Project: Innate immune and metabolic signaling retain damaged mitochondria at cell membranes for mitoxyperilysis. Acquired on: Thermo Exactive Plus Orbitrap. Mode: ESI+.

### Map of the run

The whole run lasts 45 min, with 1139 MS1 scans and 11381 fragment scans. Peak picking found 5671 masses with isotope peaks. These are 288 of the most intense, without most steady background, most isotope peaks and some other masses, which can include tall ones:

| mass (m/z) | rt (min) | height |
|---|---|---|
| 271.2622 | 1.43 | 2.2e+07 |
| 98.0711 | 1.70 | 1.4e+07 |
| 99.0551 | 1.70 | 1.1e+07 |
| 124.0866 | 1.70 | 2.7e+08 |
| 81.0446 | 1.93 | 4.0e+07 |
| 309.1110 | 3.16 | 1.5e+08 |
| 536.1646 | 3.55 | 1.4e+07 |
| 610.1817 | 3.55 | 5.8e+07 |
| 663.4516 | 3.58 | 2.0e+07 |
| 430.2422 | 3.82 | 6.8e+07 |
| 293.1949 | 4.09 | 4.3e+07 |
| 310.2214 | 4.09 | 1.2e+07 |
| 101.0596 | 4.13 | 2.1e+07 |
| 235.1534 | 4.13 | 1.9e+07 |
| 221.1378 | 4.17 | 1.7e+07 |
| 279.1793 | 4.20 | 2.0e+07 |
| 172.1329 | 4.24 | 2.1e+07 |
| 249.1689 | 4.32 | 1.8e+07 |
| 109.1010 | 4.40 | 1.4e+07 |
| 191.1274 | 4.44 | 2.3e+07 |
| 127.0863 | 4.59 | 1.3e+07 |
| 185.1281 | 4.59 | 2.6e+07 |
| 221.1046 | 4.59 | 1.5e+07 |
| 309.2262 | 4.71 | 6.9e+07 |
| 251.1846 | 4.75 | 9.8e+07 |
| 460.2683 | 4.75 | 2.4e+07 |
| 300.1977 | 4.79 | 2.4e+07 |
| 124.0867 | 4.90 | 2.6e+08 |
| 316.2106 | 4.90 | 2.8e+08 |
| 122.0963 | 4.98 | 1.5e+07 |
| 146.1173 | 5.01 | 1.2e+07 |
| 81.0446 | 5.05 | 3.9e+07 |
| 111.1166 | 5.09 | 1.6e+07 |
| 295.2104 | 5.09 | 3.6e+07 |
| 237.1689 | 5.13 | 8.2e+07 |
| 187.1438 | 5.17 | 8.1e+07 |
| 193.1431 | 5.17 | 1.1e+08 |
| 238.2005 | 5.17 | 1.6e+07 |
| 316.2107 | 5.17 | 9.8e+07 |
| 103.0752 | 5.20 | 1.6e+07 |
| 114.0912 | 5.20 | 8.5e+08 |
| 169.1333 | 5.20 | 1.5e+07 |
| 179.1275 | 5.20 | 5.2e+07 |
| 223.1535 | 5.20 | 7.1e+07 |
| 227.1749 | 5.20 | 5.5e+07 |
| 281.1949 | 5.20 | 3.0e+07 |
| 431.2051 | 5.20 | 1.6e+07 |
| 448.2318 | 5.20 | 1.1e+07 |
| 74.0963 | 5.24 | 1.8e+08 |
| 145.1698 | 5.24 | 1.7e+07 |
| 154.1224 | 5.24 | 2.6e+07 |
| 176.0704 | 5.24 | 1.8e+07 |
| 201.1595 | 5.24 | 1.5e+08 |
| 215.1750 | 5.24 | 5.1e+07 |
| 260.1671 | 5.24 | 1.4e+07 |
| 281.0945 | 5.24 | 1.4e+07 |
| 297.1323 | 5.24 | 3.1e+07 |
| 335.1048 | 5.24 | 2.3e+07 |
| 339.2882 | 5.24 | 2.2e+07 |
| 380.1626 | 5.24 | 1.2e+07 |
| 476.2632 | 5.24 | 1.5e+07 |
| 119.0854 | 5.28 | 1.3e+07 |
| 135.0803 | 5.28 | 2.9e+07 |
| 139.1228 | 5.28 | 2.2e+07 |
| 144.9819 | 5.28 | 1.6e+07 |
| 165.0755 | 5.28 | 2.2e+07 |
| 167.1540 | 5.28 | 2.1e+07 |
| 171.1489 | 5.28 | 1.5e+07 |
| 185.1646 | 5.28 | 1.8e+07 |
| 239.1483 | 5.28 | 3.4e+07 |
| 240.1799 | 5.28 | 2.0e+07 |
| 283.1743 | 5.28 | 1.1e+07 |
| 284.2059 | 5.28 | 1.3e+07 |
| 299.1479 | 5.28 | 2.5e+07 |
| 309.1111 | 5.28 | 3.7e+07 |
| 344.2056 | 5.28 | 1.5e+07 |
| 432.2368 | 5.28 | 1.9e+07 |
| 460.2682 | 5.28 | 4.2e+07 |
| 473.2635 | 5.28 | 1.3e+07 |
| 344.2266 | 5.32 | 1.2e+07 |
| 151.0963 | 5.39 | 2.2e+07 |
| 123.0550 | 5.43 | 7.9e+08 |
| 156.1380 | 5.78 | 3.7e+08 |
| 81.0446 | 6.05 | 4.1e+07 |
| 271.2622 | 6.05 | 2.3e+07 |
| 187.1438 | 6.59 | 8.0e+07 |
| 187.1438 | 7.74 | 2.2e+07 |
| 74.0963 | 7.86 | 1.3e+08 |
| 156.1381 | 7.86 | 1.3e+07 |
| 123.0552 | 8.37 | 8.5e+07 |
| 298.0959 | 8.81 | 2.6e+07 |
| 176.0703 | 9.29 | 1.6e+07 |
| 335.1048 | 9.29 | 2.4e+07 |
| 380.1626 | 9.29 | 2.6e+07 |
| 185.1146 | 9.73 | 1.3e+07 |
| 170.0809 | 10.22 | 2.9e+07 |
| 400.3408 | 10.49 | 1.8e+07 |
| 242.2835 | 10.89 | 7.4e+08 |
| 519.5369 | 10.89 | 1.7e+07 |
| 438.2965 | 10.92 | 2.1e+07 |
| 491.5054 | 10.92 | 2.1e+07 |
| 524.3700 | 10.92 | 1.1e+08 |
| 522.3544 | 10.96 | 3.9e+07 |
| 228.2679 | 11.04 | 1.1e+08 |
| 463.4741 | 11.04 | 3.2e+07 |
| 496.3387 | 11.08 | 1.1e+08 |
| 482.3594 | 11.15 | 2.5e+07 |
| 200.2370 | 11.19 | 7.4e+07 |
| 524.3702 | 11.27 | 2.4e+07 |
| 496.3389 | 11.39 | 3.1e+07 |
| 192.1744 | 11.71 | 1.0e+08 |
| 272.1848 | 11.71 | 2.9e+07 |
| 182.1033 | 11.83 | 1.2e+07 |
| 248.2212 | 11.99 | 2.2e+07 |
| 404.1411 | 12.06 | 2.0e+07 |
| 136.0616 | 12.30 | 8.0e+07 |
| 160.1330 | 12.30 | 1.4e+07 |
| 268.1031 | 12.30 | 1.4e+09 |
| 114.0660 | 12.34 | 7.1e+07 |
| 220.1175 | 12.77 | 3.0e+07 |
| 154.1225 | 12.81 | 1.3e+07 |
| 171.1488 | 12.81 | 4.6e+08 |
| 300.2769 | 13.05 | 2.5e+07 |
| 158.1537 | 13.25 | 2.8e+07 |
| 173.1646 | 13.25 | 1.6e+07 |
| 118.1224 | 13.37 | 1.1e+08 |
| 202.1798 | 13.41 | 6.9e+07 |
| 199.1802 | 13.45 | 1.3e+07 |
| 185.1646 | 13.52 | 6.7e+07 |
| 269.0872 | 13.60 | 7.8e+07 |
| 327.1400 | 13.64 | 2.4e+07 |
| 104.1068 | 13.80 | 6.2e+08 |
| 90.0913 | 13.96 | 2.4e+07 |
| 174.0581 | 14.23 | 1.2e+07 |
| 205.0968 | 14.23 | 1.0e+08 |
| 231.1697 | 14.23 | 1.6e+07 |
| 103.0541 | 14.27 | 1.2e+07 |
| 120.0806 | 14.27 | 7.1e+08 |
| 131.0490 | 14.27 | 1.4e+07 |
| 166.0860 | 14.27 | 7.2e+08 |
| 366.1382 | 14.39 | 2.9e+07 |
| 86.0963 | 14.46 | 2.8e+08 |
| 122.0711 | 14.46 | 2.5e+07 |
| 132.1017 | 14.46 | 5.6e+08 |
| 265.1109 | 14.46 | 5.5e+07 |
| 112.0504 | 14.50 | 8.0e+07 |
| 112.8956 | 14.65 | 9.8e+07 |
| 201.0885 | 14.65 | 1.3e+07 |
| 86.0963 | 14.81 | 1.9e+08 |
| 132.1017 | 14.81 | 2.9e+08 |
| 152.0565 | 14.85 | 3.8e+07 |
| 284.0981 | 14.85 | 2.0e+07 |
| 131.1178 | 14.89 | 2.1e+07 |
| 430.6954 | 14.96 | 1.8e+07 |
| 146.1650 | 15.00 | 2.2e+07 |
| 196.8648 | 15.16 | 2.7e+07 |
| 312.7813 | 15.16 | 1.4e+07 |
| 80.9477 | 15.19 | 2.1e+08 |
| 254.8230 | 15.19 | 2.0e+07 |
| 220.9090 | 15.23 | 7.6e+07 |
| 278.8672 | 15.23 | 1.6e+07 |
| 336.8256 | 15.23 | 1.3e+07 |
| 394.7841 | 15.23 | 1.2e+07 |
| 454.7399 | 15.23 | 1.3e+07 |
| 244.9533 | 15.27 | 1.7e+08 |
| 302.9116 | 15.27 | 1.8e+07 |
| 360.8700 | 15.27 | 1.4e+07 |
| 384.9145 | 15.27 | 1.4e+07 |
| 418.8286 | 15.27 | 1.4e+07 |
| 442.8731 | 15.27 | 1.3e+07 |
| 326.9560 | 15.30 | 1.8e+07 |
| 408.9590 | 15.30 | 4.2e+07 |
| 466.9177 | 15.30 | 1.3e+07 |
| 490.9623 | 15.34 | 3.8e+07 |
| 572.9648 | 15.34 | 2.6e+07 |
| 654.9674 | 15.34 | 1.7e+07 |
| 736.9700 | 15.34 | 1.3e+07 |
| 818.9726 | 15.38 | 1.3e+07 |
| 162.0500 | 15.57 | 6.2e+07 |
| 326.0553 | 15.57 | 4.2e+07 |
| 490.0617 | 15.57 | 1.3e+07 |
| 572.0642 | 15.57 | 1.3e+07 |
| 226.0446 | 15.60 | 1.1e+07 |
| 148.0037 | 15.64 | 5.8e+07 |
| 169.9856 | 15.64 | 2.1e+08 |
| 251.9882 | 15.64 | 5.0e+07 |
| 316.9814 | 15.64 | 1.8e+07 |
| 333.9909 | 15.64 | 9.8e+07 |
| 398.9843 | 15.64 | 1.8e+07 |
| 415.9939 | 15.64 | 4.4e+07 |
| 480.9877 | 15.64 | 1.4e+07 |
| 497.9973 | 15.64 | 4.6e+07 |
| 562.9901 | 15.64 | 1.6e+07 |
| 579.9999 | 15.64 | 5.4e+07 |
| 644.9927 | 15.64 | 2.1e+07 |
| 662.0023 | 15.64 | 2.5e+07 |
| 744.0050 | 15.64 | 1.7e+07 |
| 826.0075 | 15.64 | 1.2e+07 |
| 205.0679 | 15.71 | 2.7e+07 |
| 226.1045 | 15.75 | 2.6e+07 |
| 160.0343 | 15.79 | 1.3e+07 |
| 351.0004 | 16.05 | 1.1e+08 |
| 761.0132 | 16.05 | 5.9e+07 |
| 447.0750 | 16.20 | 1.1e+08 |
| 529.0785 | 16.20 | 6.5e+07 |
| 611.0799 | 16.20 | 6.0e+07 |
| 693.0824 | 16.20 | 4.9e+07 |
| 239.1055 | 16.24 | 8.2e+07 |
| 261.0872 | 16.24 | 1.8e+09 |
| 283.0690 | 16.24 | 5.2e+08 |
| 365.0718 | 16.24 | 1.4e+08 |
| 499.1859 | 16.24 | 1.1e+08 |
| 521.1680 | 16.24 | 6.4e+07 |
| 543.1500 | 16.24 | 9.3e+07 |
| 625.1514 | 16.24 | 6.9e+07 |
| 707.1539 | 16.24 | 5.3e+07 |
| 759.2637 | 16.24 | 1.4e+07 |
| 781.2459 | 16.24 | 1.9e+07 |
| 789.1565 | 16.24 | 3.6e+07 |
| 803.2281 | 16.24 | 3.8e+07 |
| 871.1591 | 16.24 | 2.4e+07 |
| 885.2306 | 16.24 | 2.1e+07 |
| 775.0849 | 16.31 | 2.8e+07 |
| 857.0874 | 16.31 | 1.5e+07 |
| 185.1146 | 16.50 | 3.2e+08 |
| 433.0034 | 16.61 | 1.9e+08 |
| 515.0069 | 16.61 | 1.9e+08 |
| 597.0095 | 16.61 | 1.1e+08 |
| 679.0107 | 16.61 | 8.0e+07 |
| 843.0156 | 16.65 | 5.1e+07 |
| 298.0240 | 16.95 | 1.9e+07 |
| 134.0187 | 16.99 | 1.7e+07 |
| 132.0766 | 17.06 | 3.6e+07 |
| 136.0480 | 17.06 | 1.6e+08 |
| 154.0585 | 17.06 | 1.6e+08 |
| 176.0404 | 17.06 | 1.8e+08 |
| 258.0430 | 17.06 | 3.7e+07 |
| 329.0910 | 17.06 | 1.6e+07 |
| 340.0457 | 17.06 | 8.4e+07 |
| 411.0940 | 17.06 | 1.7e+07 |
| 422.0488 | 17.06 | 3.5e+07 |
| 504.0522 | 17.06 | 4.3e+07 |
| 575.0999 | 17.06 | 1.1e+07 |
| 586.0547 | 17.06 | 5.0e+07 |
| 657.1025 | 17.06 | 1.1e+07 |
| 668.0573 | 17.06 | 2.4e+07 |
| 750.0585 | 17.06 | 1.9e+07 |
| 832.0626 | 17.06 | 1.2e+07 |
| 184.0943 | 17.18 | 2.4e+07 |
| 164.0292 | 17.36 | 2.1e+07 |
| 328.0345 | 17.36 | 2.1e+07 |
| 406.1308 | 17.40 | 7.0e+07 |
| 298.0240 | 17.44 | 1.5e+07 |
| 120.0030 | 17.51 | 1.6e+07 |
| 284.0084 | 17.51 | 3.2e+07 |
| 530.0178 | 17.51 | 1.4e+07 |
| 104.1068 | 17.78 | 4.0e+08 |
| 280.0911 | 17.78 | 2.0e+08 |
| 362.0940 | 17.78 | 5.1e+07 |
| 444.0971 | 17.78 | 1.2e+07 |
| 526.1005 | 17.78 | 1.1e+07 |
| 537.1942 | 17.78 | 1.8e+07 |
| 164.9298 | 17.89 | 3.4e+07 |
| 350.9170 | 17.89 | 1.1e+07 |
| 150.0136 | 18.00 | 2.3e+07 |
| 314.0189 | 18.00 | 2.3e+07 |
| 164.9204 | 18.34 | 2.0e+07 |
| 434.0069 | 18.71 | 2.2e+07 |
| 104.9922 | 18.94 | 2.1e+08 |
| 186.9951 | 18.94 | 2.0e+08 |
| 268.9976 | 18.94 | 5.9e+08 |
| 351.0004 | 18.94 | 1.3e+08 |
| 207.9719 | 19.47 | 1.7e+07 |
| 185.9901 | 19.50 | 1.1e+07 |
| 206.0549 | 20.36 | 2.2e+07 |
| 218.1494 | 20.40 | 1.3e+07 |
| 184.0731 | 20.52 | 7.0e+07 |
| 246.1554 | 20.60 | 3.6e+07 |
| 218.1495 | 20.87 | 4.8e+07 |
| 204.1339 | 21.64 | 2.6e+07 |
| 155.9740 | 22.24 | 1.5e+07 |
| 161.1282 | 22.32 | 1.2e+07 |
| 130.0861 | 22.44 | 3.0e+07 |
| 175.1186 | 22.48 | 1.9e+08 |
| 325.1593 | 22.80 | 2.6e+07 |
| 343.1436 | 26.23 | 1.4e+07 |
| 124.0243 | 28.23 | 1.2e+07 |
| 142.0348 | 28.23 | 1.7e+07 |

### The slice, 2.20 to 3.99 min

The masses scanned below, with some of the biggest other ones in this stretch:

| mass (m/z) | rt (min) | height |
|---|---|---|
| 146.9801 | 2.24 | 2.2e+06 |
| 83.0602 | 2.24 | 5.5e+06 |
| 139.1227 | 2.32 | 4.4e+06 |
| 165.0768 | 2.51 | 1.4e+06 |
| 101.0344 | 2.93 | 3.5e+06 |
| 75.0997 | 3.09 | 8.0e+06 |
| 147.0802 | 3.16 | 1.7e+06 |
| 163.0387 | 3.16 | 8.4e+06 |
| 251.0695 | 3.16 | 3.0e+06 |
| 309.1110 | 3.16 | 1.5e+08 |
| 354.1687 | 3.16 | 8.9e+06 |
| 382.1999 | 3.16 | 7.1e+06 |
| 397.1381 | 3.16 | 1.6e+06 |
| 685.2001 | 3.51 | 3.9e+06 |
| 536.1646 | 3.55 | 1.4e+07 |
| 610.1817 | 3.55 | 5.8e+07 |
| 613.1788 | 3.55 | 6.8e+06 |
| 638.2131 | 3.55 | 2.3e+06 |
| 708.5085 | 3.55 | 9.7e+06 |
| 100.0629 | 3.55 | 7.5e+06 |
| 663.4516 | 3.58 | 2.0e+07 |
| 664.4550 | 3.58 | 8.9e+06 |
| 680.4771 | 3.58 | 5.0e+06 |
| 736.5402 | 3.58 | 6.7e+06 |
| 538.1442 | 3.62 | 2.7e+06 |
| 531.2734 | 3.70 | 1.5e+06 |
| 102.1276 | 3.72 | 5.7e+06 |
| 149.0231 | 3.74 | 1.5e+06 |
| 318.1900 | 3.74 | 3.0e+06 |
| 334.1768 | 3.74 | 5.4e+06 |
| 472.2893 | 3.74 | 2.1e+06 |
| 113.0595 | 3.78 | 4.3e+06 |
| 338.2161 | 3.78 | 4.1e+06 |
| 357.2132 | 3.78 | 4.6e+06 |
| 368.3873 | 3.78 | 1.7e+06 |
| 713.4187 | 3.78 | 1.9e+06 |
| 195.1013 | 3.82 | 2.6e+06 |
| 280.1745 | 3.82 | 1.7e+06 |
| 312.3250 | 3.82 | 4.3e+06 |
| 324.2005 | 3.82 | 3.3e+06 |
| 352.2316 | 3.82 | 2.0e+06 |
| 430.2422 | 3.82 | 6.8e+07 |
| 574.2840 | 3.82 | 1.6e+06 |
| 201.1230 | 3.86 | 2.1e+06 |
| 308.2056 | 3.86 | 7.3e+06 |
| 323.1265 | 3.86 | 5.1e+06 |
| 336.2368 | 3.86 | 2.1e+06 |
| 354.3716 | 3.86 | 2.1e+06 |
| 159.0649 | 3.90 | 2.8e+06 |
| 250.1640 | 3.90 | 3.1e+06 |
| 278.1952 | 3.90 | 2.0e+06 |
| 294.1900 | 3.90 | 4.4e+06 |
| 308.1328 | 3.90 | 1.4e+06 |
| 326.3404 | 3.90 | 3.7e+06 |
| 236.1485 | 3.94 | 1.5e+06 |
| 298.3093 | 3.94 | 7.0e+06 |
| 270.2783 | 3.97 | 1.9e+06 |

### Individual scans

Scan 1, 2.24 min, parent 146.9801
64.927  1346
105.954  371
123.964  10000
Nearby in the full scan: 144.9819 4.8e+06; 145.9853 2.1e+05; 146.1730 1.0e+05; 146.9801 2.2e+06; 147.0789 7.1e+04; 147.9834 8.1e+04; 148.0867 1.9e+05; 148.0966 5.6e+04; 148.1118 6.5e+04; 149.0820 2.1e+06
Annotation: Probably not a sample metabolite as such: magnesium adduct ion, MgC2H4N2O2Cl+. Confidence 0.69.

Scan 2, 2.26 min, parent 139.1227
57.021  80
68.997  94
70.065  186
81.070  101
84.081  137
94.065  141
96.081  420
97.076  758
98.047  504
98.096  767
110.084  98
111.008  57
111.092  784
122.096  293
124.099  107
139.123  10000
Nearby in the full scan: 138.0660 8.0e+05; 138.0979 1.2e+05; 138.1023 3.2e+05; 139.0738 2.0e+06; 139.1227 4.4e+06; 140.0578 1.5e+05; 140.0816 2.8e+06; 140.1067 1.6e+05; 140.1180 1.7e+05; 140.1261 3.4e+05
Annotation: The ion is C8H15N2+. Confidence 0.98.
Peak formulas, by exact mass:
  139.123 precursor
  122.096 C8H12N+ (NH3 lost)
  111.092 C6H11N2+ (C2H4 lost)
  98.096 C6H12N+ (C2H3N lost)
  97.076 C5H9N2+ (C3H6 lost)
  96.081 C6H10N+ (C2H5N lost)
  94.065 C6H8N+ (C2H7N lost)
  84.081 C5H10N+ (C3H5N lost)
  81.070 C6H9+ (C2H6N2 lost)
  70.065 C4H8N+ (C4H7N lost)

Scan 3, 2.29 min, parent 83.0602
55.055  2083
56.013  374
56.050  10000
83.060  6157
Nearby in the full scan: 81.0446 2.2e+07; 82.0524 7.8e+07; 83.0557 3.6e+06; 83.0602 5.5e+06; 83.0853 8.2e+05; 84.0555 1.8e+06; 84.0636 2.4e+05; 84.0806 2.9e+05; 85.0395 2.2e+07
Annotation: Likely formula C4H6N2 ([M+H]+, ion C4H7N2+). Confidence 0.93.
Peak formulas, by exact mass:
  83.060 precursor
  56.050 C3H6N+ (HCN lost)
Possible structures for C4H6N2 [M+H]+ (probability):
  Fomepizole, Cc1cn[nH]c1 0.19
  4-methylimidazole, Cc1cnc[nH]1 0.05
  N-methylpyrazole, Cn1cccn1 0.04
  5-methyl-1H-pyrazole, Cc1ccn[nH]1 0.03
  1-Methylimidazole, Cn1ccnc1 0.03
  other 0.66

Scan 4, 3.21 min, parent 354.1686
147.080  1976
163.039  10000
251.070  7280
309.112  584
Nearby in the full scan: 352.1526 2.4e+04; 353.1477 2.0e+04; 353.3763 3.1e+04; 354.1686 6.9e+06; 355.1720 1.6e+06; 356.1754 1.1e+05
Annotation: Ion formula probably C21H24NO4+. Confidence 0.74.
Peak formulas, by exact mass:
  309.112 C19H17O4+ (C2H7N lost)
  251.070 C16H11O3+ (C5H13NO lost)
  163.039 C9H7O3+ (C12H17NO lost)
  147.080 C10H11O+

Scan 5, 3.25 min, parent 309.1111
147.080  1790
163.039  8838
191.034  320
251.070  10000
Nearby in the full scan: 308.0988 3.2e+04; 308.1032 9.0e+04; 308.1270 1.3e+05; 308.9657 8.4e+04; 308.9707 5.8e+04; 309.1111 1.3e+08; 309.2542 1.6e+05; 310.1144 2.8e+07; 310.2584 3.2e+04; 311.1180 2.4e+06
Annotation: Likely formula C19H16O4 ([M+H]+, ion C19H17O4+). Confidence 1.00. Likely class: Coumarins and derivatives.
Peak formulas, by exact mass:
  251.070 C16H11O3+ (C3H6O lost)
  163.039 C9H7O3+ (C10H10O lost)
  147.080 C10H11O+ (C9H6O3 lost)

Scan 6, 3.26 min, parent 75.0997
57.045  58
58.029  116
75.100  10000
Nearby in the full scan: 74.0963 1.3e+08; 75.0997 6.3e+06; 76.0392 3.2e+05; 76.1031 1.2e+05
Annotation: Ion formula probably C4H12N+. What was isolated is the M+1 isotope of that ion.

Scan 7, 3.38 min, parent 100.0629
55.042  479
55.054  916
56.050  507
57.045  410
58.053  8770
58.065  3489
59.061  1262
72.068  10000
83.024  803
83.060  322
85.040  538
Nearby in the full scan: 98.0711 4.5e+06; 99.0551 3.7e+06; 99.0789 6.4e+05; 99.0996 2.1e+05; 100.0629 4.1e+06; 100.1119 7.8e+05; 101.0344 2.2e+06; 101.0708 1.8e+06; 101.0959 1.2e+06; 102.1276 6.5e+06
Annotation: Losses from the precursor: CO to 72.068, C2H2O to 58.053. By mass alone: 85.040 C3H5N2O+, 59.061 C2H7N2+, 58.065 C3H8N+, 56.050 C3H6N+, 55.054 C4H7+.

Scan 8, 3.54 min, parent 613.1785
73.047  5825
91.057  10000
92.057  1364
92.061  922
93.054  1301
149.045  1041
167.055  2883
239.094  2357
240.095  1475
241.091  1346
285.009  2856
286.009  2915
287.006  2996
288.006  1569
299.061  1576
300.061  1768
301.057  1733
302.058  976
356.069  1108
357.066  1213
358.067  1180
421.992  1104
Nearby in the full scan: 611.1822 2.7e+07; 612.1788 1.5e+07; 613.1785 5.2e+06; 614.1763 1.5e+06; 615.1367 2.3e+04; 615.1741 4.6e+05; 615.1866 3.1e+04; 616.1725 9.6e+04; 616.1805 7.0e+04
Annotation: By mass alone: 93.054 C3H9O3+.

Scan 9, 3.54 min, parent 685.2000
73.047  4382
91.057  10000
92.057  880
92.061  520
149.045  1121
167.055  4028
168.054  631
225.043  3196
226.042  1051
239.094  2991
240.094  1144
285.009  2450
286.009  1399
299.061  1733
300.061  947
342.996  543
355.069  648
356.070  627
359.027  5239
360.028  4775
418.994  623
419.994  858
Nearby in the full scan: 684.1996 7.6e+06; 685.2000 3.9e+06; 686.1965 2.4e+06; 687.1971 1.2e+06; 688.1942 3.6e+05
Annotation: Reads as siloxane background ion. This scan alone may not settle the call. Confidence 0.93.

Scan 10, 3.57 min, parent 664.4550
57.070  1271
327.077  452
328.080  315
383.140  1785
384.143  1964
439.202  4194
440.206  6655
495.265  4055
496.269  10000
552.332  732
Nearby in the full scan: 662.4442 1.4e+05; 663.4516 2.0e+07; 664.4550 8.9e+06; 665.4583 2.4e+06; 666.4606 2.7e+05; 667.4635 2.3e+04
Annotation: The ion is C42H64O4P+. What was isolated is the M+1 isotope of that ion.

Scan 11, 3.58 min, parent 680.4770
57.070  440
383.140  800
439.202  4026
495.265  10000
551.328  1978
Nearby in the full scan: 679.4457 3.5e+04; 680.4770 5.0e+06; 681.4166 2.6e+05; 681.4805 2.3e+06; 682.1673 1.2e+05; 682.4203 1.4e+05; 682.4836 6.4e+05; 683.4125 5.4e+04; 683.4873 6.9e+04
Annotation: Tentatively Tris(2,4-di-tert-butylphenyl)phosphate, CC(C)(C)c1ccc(OP(=O)(Oc2ccc(C(C)(C)C)cc2C(C)(C)C)Oc2ccc(C(C)(C)C)cc2C(C)(C)C)c(C(C)(C)C)c1 or a related isomer (C42H63O4P, [M+NH4]+). Confidence 0.61.
Peak formulas, by exact mass:
  551.328 C34H48O4P+ (C8H19N lost)
  495.265 C30H40O4P+ (C12H27N lost)
  439.202 C26H32O4P+
  383.140 C22H24O4P+
  57.070 C4H9+
Possible structures for C42H63O4P [M+NH4]+ (probability):
  Tris(2,4-di-tert-butylphenyl)phosphate, CC(C)(C)c1ccc(OP(=O)(Oc2ccc(C(C)(C)C)cc2C(C)(C)C)Oc2ccc(C(C)(C)C)cc2C(C)(C)C)c(C(C)(C)C)c1 0.47
  tris(3,5-ditert-butylphenyl) phosphate, CC(C)(C)c1cc(OP(=O)(Oc2cc(C(C)(C)C)cc(C(C)(C)C)c2)Oc2cc(C(C)(C)C)cc(C(C)(C)C)c2)cc(C(C)(C)C)c1 0.03
  other 0.50

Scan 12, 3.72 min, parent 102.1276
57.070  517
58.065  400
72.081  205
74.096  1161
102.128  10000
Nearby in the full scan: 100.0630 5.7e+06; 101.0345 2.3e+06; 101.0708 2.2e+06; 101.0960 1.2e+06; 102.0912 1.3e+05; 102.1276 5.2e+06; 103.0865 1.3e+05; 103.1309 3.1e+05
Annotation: Likely formula C6H15N ([M+H]+, ion C6H16N+). Confidence 0.77.
Peak formulas, by exact mass:
  102.128 precursor
  74.096 C4H12N+ (C2H4 lost)
  72.081 C4H10N+ (C2H6 lost)
  58.065 C3H8N+ (C3H8 lost)
  57.070 C4H9+ (C2H7N lost)
Possible structures for C6H15N [M+H]+ (probability):
  Triethylamine, CCN(CC)CC 0.41
  hexylamine, CCCCCCN 0.11
  methanidyl(pentan-2-yl)azanium, [CH2-][NH2+]C(C)CCC 0.07
  other 0.41

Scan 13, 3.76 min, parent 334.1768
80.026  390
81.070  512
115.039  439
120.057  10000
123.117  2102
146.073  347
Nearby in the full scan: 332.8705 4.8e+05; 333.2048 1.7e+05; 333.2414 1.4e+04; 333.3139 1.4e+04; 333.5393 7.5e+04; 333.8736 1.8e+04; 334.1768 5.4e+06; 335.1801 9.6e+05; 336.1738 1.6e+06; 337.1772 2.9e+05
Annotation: Likely formula C16H28ClNO4 ([M+H]+, ion C16H29ClNO4+). Confidence 0.77.
Peak formulas, by exact mass:
  123.117 C9H15+
  120.057 C5H11ClN+
  115.039 C5H7O3+
  81.070 C6H9+
Possible structures for C16H28ClNO4 [M+H]+ (probability):
  CC1(C)CC(OC(=O)CCCC(=O)O)CC(C)(C)N1CCCl (in silico) 0.14
  other 0.86

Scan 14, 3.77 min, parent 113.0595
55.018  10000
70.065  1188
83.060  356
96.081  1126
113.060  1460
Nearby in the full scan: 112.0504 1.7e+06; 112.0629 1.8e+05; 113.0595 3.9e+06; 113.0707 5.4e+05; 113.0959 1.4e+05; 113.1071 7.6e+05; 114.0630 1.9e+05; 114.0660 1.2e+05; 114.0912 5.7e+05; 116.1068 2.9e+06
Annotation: By mass alone: 55.018 C3H3O+.

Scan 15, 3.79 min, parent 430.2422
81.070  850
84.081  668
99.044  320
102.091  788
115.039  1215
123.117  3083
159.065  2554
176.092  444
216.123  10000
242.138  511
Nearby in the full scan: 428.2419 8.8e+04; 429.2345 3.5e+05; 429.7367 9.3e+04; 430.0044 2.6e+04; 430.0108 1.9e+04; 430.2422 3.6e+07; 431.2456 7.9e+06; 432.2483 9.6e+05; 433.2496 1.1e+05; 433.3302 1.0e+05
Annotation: The ion is C21H36NO8+. Confidence 0.99.
Peak formulas, by exact mass:
  242.138 C12H20NO4+ (C9H16O4 lost)
  216.123 C10H18NO4+
  176.092 C7H14NO4+
  159.065 C7H11O4+
  123.117 C9H15+
  115.039 C5H7O3+
  102.091 C5H12NO+
  84.081 C5H10N+
  81.070 C6H9+

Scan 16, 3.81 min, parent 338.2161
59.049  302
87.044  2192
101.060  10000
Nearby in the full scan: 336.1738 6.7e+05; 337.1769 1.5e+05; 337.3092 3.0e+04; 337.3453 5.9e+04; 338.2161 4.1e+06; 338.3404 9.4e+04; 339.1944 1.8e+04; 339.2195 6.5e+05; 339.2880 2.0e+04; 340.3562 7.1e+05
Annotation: Ion formula probably C15H32NO7+. Confidence 0.63.
Peak formulas, by exact mass:
  101.060 C5H9O2+
  87.044 C4H7O2+
Possible structures for C15H28O7 [M+NH4]+ (probability):
  2-[2-[2-(2-acetyloxypropoxy)propoxy]propoxy]ethyl acetate, CC(=O)OCCOCC(C)OCC(C)OCC(C)OC(C)=O 0.15
  other 0.85

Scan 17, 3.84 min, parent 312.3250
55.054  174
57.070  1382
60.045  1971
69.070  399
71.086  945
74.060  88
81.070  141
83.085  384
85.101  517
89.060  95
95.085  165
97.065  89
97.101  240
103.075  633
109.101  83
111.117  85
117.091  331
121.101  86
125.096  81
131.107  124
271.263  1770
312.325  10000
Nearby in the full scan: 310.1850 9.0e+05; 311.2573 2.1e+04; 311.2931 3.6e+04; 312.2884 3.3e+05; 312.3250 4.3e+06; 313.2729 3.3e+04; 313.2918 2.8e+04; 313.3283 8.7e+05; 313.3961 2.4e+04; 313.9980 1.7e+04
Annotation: Tentatively N-octadecylacetamide, CCCCCCCCCCCCCCCCCCNC(C)=O or a related isomer (C20H41NO, [M+H]+). This scan alone may not settle the call. Confidence 0.63.
Peak formulas, by exact mass:
  312.325 precursor
  125.096 C8H13O+
  121.101 C9H13+
  111.117 C8H15+
  109.101 C8H13+
  97.101 C7H13+
  97.065 C6H9O+
  95.085 C7H11+
  85.101 C6H13+
  83.085 C6H11+
  81.070 C6H9+
  74.060 C3H8NO+
  71.086 C5H11+
  69.070 C5H9+
  60.045 C2H6NO+
  57.070 C4H9+
  55.054 C4H7+

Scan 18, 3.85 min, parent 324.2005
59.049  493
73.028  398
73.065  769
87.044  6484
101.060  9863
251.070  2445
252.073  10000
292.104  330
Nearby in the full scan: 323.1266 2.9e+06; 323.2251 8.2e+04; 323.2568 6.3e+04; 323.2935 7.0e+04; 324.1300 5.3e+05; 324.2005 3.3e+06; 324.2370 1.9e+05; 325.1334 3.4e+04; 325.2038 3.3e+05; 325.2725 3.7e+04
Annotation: By mass alone: 101.060 C5H9O2+, 87.044 C4H7O2+, 73.065 C4H9O+.

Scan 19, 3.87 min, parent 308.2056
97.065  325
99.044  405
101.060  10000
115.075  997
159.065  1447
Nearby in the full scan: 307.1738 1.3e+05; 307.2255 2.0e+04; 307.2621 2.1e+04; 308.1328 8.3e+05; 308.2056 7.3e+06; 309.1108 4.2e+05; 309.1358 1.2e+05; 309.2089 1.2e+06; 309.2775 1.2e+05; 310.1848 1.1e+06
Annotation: The ion is C14H30NO6+. Confidence 0.97.
Peak formulas, by exact mass:
  159.065 C7H11O4+
  115.075 C6H11O2+ (C8H19NO4 lost)
  101.060 C5H9O2+
  99.044 C5H7O2+

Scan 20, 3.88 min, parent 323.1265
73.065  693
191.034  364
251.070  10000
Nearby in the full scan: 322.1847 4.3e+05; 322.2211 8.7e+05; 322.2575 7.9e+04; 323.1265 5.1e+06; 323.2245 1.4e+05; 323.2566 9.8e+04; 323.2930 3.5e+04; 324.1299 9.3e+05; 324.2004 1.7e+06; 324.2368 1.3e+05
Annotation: Neutral formula C20H18O4 ([M+H]+); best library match Pyranocoumarin, SMILES COC1(C)CC(c2ccccc2)c2c(c3ccccc3oc2=O)O1.
Peak formulas, by exact mass:
  251.070 C16H11O3+ (C4H8O lost)
  191.034 C10H7O4+ (C10H12 lost)
  73.065 C4H9O+

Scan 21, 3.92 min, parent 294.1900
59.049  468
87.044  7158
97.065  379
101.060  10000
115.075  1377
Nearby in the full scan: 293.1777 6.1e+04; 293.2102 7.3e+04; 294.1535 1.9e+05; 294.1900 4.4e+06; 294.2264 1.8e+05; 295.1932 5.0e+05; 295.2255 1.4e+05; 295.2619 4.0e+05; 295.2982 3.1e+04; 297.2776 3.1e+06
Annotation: The ion is C13H28NO6+. Confidence 0.98.
Peak formulas, by exact mass:
  115.075 C6H11O2+ (C7H17NO4 lost)
  101.060 C5H9O2+ (C8H19NO4 lost)
  87.044 C4H7O2+
  59.049 C3H7O+

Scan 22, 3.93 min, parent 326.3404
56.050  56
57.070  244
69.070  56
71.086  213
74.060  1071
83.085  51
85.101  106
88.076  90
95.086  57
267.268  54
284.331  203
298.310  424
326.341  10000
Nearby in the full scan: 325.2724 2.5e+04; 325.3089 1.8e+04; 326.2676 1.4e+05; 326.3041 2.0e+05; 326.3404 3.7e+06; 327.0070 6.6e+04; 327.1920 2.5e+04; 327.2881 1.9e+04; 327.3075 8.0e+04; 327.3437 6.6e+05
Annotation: Likely formula C21H43NO ([M+H]+, ion C21H44NO+). Confidence 0.91.
Peak formulas, by exact mass:
  326.341 precursor
  298.310 C19H40NO+ (C2H4 lost)
  284.331 C19H42N+ (C2H2O lost)
  267.268 C18H35O+ (C3H9N lost)
  95.086 C7H11+
  88.076 C4H10NO+
  85.101 C6H13+
  83.085 C6H11+
  74.060 C3H8NO+
  71.086 C5H11+
  69.070 C5H9+
  57.070 C4H9+
  56.050 C3H6N+
Possible structures for C21H43NO [M+H]+ (probability):
  N-methyl-N-octadecylacetamide, CCCCCCCCCCCCCCCCCCN(C)C(C)=O 0.48
  other 0.52

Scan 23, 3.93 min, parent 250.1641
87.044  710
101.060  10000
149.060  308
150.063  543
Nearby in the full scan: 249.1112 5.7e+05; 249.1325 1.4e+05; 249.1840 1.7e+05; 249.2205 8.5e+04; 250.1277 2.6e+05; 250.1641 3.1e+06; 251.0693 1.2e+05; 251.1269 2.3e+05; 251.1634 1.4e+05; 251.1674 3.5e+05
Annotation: Ion formula probably C11H24NO5+. Confidence 0.71.
Peak formulas, by exact mass:
  101.060 C5H9O2+ (C6H15NO3 lost)
  87.044 C4H7O2+ (C7H17NO3 lost)

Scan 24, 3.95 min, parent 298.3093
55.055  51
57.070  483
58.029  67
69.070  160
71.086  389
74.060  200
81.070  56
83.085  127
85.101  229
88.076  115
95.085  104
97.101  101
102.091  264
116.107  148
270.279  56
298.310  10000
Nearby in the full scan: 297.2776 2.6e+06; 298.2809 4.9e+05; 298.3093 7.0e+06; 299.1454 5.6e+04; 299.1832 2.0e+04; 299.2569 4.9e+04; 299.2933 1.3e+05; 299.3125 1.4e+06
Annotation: Appears at about the same time as scan 22, which has this ion among its fragments, so it may be a piece formed before the scan. From this scan alone: The ion is C19H40NO+. Confidence 1.00. Likely class: Fatty Acyls.
Peak formulas, by exact mass:
  298.310 precursor
  270.279 C17H36NO+ (C2H4 lost)
  116.107 C6H14NO+ (C13H26 lost)
  102.091 C5H12NO+ (C14H28 lost)
  97.101 C7H13+
  95.085 C7H11+
  88.076 C4H10NO+
  85.101 C6H13+
  83.085 C6H11+
  81.070 C6H9+
  74.060 C3H8NO+
  71.086 C5H11+
  69.070 C5H9+
  58.029 C2H4NO+
  57.070 C4H9+
  55.055 C4H7+

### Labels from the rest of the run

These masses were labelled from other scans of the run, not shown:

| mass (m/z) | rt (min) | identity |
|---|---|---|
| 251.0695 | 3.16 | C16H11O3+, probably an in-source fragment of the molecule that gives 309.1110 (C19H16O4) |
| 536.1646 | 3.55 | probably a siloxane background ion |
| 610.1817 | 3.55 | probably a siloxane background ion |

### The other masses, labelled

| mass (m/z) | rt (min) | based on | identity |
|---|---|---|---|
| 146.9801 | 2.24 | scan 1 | probably a magnesium adduct ion |
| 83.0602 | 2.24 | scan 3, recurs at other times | probably C4H6N2 [M+H]+ (perhaps background, or a peak's tail) |
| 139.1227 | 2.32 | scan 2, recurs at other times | C8H15N2+ (perhaps background, or a peak's tail) |
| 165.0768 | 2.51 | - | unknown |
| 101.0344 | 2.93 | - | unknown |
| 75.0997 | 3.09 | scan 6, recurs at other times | perhaps an isotope peak of C4H12N+ (perhaps background, or a peak's tail) |
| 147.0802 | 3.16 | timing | probably an in-source fragment of the molecule that gives 309.1110 (C19H16O4) |
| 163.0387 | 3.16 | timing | probably an in-source fragment of the molecule that gives 309.1110 (C19H16O4) |
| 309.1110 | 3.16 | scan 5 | probably C19H16O4 [M+H]+ |
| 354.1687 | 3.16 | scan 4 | tentatively C21H24NO4+ |
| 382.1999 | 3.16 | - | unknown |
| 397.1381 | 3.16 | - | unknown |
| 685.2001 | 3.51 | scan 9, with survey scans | probably an isotope peak of 684.1997 |
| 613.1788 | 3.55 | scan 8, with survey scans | probably an isotope peak of 610.1817 |
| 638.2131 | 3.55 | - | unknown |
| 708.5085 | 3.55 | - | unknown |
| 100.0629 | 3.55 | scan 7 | unknown |
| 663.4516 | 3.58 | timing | probably [M+H]+ of the molecule that gives 680.4771 (tentatively Tris(2,4-di-tert-butylphenyl)phosphate or an isomer), usually a lab contaminant |
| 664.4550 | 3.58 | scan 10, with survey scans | probably an isotope peak of 663.4516 |
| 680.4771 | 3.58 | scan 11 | tentatively Tris(2,4-di-tert-butylphenyl)phosphate or an isomer, C42H63O4P [M+NH4]+, usually a lab contaminant |
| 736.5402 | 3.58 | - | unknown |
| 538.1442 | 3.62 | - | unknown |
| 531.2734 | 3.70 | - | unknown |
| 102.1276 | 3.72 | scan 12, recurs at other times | probably C6H15N [M+H]+ (perhaps background, or a peak's tail) |
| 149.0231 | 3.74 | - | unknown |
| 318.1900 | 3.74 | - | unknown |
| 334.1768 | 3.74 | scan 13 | probably C16H28ClNO4 [M+H]+ |
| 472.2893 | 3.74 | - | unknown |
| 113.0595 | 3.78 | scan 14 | unknown |
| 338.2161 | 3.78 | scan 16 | tentatively C15H32NO7+ |
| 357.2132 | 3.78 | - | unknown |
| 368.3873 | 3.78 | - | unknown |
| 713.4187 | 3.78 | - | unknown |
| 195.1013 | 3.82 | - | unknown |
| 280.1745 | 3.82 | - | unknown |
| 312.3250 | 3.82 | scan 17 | tentatively N-octadecylacetamide or an isomer, C20H41NO [M+H]+ |
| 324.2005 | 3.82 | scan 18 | unknown |
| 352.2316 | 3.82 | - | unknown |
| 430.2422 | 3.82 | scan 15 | C21H36NO8+ |
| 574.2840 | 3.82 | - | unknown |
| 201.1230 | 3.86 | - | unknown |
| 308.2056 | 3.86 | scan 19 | C14H30NO6+ |
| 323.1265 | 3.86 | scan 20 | putatively Pyranocoumarin, C20H18O4 [M+H]+ |
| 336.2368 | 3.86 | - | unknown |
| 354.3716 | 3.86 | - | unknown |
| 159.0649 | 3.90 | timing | probably an in-source fragment of the molecule that gives 308.2056 (C14H30NO6+) |
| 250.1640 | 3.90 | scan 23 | tentatively C11H24NO5+ |
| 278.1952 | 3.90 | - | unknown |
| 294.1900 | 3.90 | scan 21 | C13H28NO6+ |
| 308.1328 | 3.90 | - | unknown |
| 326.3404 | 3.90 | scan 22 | probably C21H43NO [M+H]+ |
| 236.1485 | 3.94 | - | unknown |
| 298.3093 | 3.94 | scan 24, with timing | C19H40NO+, probably an in-source fragment of the molecule that gives 326.3404 (C21H43NO) |
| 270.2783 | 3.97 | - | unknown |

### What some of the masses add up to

- At 3.16 min, 4 masses probably come from one molecule, C19H16O4: 309.1110 [M+H]+, 147.0802 fragment, 163.0387 fragment and 251.0695 fragment.
- At 3.58 min, 2 masses probably come from one molecule, tentatively Tris(2,4-di-tert-butylphenyl)phosphate or an isomer (C42H63O4P), usually a lab contaminant: 680.4771 [M+NH4]+ and 663.4516 [M+H]+.
- At 3.90 min, 2 masses probably come from one molecule, C21H43NO: 326.3404 [M+H]+ and 298.3093 fragment.